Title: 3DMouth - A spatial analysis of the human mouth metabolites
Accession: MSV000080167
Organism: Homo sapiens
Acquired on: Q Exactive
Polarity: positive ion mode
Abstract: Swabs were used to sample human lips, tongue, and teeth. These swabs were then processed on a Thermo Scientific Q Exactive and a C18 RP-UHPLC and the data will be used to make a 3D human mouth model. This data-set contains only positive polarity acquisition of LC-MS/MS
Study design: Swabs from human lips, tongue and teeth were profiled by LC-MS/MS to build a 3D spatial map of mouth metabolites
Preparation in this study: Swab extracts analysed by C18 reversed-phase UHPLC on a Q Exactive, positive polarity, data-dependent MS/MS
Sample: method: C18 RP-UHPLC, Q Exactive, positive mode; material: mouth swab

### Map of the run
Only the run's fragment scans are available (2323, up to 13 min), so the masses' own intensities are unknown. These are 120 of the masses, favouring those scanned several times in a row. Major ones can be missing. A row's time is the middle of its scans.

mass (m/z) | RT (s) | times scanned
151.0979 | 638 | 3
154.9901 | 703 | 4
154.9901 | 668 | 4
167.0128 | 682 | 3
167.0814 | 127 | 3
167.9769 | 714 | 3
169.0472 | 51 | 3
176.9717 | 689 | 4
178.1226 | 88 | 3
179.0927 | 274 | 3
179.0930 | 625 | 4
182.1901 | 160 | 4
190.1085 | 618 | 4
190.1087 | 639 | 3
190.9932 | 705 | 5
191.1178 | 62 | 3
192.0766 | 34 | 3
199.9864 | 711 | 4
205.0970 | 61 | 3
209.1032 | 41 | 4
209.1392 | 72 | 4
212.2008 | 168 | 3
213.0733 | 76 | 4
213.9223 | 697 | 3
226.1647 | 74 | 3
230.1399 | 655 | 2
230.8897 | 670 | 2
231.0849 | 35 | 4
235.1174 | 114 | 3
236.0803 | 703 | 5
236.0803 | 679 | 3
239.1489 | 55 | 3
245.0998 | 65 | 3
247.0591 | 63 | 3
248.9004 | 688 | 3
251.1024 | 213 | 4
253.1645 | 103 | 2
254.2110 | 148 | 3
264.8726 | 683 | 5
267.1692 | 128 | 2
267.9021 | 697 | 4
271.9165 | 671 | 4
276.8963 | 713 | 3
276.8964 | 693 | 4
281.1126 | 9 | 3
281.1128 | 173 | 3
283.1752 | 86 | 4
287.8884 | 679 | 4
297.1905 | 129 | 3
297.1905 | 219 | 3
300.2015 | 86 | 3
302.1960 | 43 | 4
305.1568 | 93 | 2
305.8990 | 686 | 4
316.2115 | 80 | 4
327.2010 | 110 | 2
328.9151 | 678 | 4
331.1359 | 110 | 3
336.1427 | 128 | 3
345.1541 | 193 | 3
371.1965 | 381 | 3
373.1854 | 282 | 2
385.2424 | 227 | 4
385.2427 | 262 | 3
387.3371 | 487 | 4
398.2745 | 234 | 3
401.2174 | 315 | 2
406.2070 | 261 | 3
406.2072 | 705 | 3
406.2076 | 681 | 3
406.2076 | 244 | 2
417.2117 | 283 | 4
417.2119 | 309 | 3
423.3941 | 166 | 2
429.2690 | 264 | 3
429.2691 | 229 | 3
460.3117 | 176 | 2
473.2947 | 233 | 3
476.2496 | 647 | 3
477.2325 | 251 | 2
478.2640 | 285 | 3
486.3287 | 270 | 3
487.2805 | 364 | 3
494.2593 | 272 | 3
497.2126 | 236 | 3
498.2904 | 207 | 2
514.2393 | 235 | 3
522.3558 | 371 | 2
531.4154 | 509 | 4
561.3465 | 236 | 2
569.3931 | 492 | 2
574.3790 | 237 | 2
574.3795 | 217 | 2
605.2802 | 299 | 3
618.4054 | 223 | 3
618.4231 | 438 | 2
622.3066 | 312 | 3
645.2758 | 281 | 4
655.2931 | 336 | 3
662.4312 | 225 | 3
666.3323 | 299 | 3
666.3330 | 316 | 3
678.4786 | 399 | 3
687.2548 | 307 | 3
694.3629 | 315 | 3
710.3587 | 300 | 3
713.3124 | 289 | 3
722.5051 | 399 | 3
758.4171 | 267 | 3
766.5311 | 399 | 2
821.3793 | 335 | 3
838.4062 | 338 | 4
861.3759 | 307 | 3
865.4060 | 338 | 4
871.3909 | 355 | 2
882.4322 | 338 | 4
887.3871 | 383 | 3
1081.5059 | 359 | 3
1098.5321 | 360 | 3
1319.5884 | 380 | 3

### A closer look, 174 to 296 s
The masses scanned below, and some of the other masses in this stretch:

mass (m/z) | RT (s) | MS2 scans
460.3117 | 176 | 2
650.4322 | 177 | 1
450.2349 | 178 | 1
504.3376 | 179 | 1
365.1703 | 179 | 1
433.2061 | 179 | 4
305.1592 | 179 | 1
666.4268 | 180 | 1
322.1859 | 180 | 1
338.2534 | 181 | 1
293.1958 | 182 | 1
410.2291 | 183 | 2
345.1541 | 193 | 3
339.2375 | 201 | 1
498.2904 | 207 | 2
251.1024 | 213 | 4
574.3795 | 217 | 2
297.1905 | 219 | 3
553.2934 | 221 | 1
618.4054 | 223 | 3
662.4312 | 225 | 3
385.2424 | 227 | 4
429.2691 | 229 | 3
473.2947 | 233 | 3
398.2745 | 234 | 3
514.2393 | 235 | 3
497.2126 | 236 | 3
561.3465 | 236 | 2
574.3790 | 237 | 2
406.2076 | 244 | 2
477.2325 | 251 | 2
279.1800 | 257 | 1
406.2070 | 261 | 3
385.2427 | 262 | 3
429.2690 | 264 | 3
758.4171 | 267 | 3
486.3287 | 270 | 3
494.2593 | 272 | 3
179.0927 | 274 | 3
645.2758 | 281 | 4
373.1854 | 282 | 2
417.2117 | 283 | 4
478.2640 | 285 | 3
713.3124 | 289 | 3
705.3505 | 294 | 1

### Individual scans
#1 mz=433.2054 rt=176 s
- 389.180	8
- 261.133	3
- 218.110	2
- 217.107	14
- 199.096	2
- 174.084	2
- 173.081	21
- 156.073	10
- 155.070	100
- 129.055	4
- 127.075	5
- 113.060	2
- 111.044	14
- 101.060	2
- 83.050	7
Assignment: [M+H]+ of C20H32O10; best candidate, uncertain: 1,4,7,14,17,20-hexaoxacyclohexacosane-8,13,21,26-tetrone, O=C1CCCCC(=O)OCCOCCOC(=O)CCCCC(=O)OCCOCCO1. Likely class: Carboxylic acids and derivatives.
Fragment ions:
- 83.050 = C5H7O+
- 111.044 = C6H7O2+
- 127.075 = C7H11O2+
- 129.055 = C6H9O3+
- 173.081 = C8H13O4+
- 217.107 = C10H17O5+
- 389.180 = C18H29O9+ (loss of C2H4O)
Possible structures for C20H32O10 [M+H]+ (probability):
- 1,4,7,14,17,20-hexaoxacyclohexacosane-8,13,21,26-tetrone, O=C1CCCCC(=O)OCCOCCOC(=O)CCCCC(=O)OCCOCCO1, p=0.67
- not listed, p=0.33

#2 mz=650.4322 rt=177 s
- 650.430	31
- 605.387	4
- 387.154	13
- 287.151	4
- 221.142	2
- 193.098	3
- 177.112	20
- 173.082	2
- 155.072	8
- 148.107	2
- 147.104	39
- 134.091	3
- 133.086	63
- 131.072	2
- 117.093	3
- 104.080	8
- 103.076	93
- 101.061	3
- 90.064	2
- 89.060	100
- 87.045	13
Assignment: C29H64NO14+; most likely C29H60O14 as [M+NH4]+. No structure assigned.
Fragment ions:
- 87.045 = C4H7O2+
- 89.060 = C4H9O2+
- 103.076 = C5H11O2+
- 177.112 = C8H17O4+
- 650.430 = precursor

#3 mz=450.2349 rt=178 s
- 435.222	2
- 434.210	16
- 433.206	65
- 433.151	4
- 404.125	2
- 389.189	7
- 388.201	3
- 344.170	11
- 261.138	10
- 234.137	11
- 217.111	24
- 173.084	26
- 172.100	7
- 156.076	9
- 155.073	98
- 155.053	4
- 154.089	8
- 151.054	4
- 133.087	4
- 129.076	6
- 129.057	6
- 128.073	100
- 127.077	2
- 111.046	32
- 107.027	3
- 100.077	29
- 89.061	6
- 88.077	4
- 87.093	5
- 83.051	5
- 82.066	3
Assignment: The ion is C20H36NO10+. Another ion of the same compound would help confirm this.
Fragment ions:
- 151.054 = C12H7+
- 173.084 = C11H11NO+•
- 217.111 = C13H15NO2+•
- 344.170 = C16H26NO7+
- 433.206 = C20H33O10+ (loss of NH3)

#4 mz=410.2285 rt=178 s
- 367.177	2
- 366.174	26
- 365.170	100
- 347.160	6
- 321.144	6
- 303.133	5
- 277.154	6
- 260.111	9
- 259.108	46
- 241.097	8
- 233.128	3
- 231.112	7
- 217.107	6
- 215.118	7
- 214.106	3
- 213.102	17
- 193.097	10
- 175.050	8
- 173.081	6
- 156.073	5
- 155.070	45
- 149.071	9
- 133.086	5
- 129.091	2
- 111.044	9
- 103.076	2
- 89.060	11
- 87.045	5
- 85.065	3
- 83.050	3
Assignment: Tentative composition C20H32N3O6+.
Fragment ions:
- 87.045 = C4H7O2+
- 89.060 = C4H9O2+
- 111.044 = C6H7O2+
- 149.071 = C8H9N2O+
- 173.081 = C8H13O4+
- 175.050 = C9H7N2O2+
- 193.097 = C10H13N2O2+
- 213.102 = C13H13N2O+
- 215.118 = C13H15N2O+
- 217.107 = C10H17O5+
- 231.112 = C13H15N2O2+
- 277.154 = C15H21N2O3+
- 321.144 = C16H21N2O5+ (loss of C4H11NO)
- 347.160 = C18H23N2O5+
- 365.170 = C18H25N2O6+ (loss of C2H7N)

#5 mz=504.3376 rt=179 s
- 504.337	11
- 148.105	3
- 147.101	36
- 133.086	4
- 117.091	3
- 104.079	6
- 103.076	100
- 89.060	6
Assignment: [M+NH4]+ of C22H46O11; best candidate, uncertain: COCCOCCOCCOCCOCCOCCOCCOCCOCCOCCOC. Likely class: Organooxygen compounds.
Fragment ions:
- 89.060 = C4H9O2+
- 103.076 = C5H11O2+
- 147.101 = C7H15O3+
- 504.337 = precursor
Possible structures for C22H46O11 [M+NH4]+ (probability):
- COCCOCCOCCOCCOCCOCCOCCOCCOCCOCCOC, p=0.61
- not listed, p=0.39

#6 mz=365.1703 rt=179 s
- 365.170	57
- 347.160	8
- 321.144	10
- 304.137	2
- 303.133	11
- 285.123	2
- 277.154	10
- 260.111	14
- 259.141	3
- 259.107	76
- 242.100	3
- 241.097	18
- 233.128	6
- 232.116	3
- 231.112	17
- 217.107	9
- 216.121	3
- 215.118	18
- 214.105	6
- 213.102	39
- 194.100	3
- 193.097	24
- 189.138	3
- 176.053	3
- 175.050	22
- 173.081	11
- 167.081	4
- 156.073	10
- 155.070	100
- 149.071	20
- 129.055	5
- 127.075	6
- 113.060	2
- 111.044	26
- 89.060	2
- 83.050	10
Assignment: C18H25N2O6+; most likely C18H24N2O6 as [M+H]+. No structure assigned.
Fragment ions:
- 83.050 = C5H7O+
- 111.044 = C6H7O2+
- 127.075 = C7H11O2+
- 129.055 = C6H9O3+
- 149.071 = C8H9N2O+
- 173.081 = C8H13O4+
- 175.050 = C9H7N2O2+
- 193.097 = C10H13N2O2+
- 213.102 = C13H13N2O+
- 215.118 = C13H15N2O+
- 217.107 = C10H17O5+
- 231.112 = C13H15N2O2+
- 233.128 = C13H17N2O2+
- 259.107 = C14H15N2O3+
- 277.154 = C15H21N2O3+ (loss of C3H4O3)
- 303.133 = C16H19N2O4+ (loss of C2H6O2)
- 321.144 = C16H21N2O5+ (loss of C2H4O)
- 347.160 = C18H23N2O5+ (loss of H2O)
- 365.170 = precursor

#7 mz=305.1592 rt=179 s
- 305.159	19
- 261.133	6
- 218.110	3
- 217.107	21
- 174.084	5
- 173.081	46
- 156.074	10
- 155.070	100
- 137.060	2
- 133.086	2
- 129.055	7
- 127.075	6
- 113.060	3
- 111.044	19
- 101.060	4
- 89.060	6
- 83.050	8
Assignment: C14H25O7+; most likely C14H24O7 as [M+H]+. No structure assigned.
Fragment ions:
- 83.050 = C5H7O+
- 89.060 = C4H9O2+
- 101.060 = C5H9O2+
- 111.044 = C6H7O2+
- 127.075 = C7H11O2+
- 129.055 = C6H9O3+
- 173.081 = C8H13O4+
- 217.107 = C10H17O5+ (loss of C4H8O2)
- 261.133 = C12H21O6+ (loss of C2H4O)
- 305.159 = precursor
Possible structures (probability):
- 1,4,7,10,13-pentaoxacyclononadecane-14,19-dione, O=C1CCCCC(=O)OCCOCCOCCOCCO1 as [M+H]+, p=0.37
- bis[2-(2-hydroxyethoxy)ethyl] hexanedioate, O=C(CCCCC(=O)OCCOCCO)OCCOCCO as [M+H-H2O]+, p=0.08
- not listed, p=0.55

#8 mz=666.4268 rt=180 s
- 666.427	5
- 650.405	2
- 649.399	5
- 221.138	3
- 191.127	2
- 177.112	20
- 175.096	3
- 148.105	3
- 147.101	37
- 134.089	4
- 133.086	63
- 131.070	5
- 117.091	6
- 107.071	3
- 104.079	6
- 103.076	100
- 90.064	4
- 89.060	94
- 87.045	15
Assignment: [M+NH4]+ of C29H60O15, probably COCCOCCOCCOCCOCCOCCOCCOCCOCCOCCOCCOCCOCCOCCO. Likely class: Organooxygen compounds.
Fragment ions:
- 87.045 = C4H7O2+
- 89.060 = C4H9O2+
- 103.076 = C5H11O2+ (*CCOCCOC)
- 117.091 = C6H13O2+
- 131.070 = C6H11O3+
- 147.101 = C7H15O3+ (*CCOCCOCCOC)
- 177.112 = C8H17O4+
- 649.399 = C29H61O15+ (loss of NH3)
- 666.427 = precursor
Possible structures for C29H60O15 [M+NH4]+ (probability):
- COCCOCCOCCOCCOCCOCCOCCOCCOCCOCCOCCOCCOCCOCCO, p=0.72
- not listed, p=0.28

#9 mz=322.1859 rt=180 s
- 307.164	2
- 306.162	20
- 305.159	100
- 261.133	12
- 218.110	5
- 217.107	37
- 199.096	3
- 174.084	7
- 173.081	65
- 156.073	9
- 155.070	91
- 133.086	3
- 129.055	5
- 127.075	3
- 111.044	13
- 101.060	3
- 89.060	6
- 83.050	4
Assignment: Appears at about the same time as scan 7, and the two masses fit one molecule, C14H24O7, as [M+H]+ there and [M+NH4]+ here. [M+NH4]+ of C14H24O7; best candidate, uncertain: 1,4,7,10,13-pentaoxacyclononadecane-14,19-dione, O=C1CCCCC(=O)OCCOCCOCCOCCO1.
Fragment ions:
- 89.060 = C4H9O2+
- 111.044 = C6H7O2+
- 129.055 = C6H9O3+
- 173.081 = C8H13O4+
- 217.107 = C10H17O5+
- 261.133 = C12H21O6+ (loss of C2H7NO)
- 305.159 = C14H25O7+ (loss of NH3)
Possible structures for C14H24O7 [M+NH4]+ (probability):
- 1,4,7,10,13-pentaoxacyclononadecane-14,19-dione, O=C1CCCCC(=O)OCCOCCOCCOCCO1, p=0.52
- not listed, p=0.48

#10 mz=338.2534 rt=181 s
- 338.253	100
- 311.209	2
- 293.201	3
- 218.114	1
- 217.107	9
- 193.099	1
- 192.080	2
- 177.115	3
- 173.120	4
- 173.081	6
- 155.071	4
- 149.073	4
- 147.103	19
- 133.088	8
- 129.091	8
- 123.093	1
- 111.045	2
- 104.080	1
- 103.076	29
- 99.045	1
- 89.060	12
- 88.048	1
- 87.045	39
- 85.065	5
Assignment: Tentative composition C16H36NO6+.
Fragment ions:
- 85.065 = C5H9O+
- 87.045 = C4H7O2+
- 89.060 = C4H9O2+
- 103.076 = C5H11O2+
- 129.091 = C7H13O2+
- 173.081 = C8H13O4+
- 338.253 = precursor
Possible structures for C16H32O6 [M+NH4]+ (probability):
- C=CCOCCOCCOCCOCCOCCOC(C)C, p=0.13
- C=CCOCCOCCOCCOCCOCCOCCC (in silico), p=0.09
- not listed, p=0.78

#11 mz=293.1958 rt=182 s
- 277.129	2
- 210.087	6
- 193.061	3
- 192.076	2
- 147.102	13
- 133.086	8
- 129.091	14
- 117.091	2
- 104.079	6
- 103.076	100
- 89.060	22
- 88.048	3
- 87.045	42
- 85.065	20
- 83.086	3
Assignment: C14H29O6+; most likely C14H28O6 as [M+H]+. No structure assigned.
Fragment ions:
- 85.065 = C5H9O+
- 87.045 = C4H7O2+
- 89.060 = C4H9O2+
- 103.076 = C5H11O2+
- 129.091 = C7H13O2+
- 147.102 = C7H15O3+
Possible structures for C14H28O6 [M+H]+ (probability):
- C=CCOCCOCCOCCOCCOCCOC, p=0.47
- 2,12-dimethyl-1,4,7,10,13,16-hexaoxacyclooctadecane, CC1COCCOCCOCC(C)OCCOCCO1, p=0.03
- not listed, p=0.50

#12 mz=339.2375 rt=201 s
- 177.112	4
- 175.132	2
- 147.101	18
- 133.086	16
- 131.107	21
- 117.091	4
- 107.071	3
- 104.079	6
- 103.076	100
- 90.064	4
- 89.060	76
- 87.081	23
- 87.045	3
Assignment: C16H35O7+; most likely C16H34O7 as [M+H]+. No structure assigned.
Fragment ions:
- 87.081 = C5H11O+
- 89.060 = C4H9O2+
- 103.076 = C5H11O2+
- 117.091 = C6H13O2+
- 131.107 = C7H15O2+
- 147.101 = C7H15O3+

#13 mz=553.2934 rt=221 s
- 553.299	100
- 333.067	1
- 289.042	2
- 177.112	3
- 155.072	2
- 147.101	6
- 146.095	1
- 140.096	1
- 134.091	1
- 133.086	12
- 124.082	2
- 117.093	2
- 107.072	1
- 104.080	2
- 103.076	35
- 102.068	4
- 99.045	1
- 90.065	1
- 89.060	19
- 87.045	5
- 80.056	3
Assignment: Small ions: 103.076 C5H11O2+, 89.060 C4H9O2+, 87.045 C4H7O2+. Commonly read as 89.060 (polyethylene glycol unit), though other structures fit.

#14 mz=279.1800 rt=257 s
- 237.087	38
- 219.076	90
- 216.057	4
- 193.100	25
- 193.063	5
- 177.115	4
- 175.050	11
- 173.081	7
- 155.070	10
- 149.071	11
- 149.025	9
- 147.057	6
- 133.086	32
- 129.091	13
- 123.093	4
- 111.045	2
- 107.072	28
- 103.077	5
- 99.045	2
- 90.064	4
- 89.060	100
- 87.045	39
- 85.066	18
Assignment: C13H27O6+; most likely C13H26O6 as [M+H]+. No structure assigned. Some main peaks are unassigned, so the spectrum may be mixed.

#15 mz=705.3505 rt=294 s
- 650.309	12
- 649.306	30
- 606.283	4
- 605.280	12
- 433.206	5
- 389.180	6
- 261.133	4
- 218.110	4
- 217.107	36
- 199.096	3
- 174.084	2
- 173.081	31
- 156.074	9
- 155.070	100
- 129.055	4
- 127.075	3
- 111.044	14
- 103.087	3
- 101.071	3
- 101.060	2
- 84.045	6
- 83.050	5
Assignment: Small ions: 111.044 C6H7O2+, 84.045 C4H6NO+, 83.050 C5H7O+.

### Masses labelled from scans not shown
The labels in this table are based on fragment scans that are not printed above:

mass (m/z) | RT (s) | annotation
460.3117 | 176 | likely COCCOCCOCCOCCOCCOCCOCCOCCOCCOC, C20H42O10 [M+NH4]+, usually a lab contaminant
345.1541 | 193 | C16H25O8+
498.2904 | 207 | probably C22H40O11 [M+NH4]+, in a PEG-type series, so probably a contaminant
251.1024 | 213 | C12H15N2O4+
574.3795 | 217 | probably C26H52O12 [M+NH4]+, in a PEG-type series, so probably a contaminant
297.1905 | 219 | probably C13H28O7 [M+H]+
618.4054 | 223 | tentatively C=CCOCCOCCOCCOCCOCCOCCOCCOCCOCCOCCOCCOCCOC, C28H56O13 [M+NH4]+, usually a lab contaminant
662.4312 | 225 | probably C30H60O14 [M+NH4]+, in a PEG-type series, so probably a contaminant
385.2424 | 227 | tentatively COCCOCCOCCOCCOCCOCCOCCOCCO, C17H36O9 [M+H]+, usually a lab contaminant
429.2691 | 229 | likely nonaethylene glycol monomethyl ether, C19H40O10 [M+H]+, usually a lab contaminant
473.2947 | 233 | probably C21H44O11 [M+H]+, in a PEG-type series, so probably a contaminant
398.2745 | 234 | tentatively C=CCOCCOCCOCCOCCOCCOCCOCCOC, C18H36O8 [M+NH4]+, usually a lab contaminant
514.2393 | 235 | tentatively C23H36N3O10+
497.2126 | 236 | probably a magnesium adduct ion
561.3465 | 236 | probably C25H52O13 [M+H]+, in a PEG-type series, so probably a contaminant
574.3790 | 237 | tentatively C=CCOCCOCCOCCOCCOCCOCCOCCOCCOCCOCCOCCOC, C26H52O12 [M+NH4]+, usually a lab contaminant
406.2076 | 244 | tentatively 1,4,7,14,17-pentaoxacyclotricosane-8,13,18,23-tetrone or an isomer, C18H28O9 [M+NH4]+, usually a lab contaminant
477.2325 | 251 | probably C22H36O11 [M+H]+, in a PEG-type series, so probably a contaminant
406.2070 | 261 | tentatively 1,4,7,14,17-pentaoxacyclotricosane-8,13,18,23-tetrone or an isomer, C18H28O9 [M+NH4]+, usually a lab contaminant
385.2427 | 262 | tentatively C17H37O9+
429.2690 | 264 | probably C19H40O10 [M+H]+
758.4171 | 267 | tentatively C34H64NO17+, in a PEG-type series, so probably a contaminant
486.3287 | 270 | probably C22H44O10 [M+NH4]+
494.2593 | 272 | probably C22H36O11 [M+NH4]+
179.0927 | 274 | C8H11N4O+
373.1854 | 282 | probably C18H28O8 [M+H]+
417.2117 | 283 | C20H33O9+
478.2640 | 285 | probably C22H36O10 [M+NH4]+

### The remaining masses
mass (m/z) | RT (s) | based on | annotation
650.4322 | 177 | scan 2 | probably C29H60O14 [M+NH4]+
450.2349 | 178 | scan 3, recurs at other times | probably C20H36NO10+ (perhaps background, or a peak's tail)
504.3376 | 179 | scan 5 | tentatively COCCOCCOCCOCCOCCOCCOCCOCCOCCOCCOC, C22H46O11 [M+NH4]+, usually a lab contaminant
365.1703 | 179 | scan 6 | probably C18H24N2O6 [M+H]+
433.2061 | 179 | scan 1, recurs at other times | tentatively 1,4,7,14,17,20-hexaoxacyclohexacosane-8,13,21,26-tetrone, C20H32O10 [M+H]+, usually a lab contaminant (perhaps background, or a peak's tail)
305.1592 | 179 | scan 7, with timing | probably [M+H]+ of the molecule that gives 322.1859 (C14H24O7), usually a lab contaminant
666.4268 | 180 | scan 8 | likely COCCOCCOCCOCCOCCOCCOCCOCCOCCOCCOCCOCCOCCOCCO, C29H60O15 [M+NH4]+, usually a lab contaminant
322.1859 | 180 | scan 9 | tentatively 1,4,7,10,13-pentaoxacyclononadecane-14,19-dione, C14H24O7 [M+NH4]+, usually a lab contaminant
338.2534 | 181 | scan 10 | tentatively C16H36NO6+, in a PEG-type series, so probably a contaminant
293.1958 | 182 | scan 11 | probably C14H28O6 [M+H]+, in a PEG-type series, so probably a contaminant
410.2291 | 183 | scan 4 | tentatively C20H32N3O6+
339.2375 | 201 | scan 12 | probably C16H34O7 [M+H]+
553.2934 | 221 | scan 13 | unknown
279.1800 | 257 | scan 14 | probably C13H26O6 [M+H]+ (the spectrum may be mixed)
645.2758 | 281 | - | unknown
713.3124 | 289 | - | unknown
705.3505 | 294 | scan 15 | unknown

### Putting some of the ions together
- At 180 s, 2 masses probably come from one molecule, tentatively 1,4,7,10,13-pentaoxacyclononadecane-14,19-dione (C14H24O7), usually a lab contaminant: 322.1859 [M+NH4]+ and 305.1592 [M+H]+.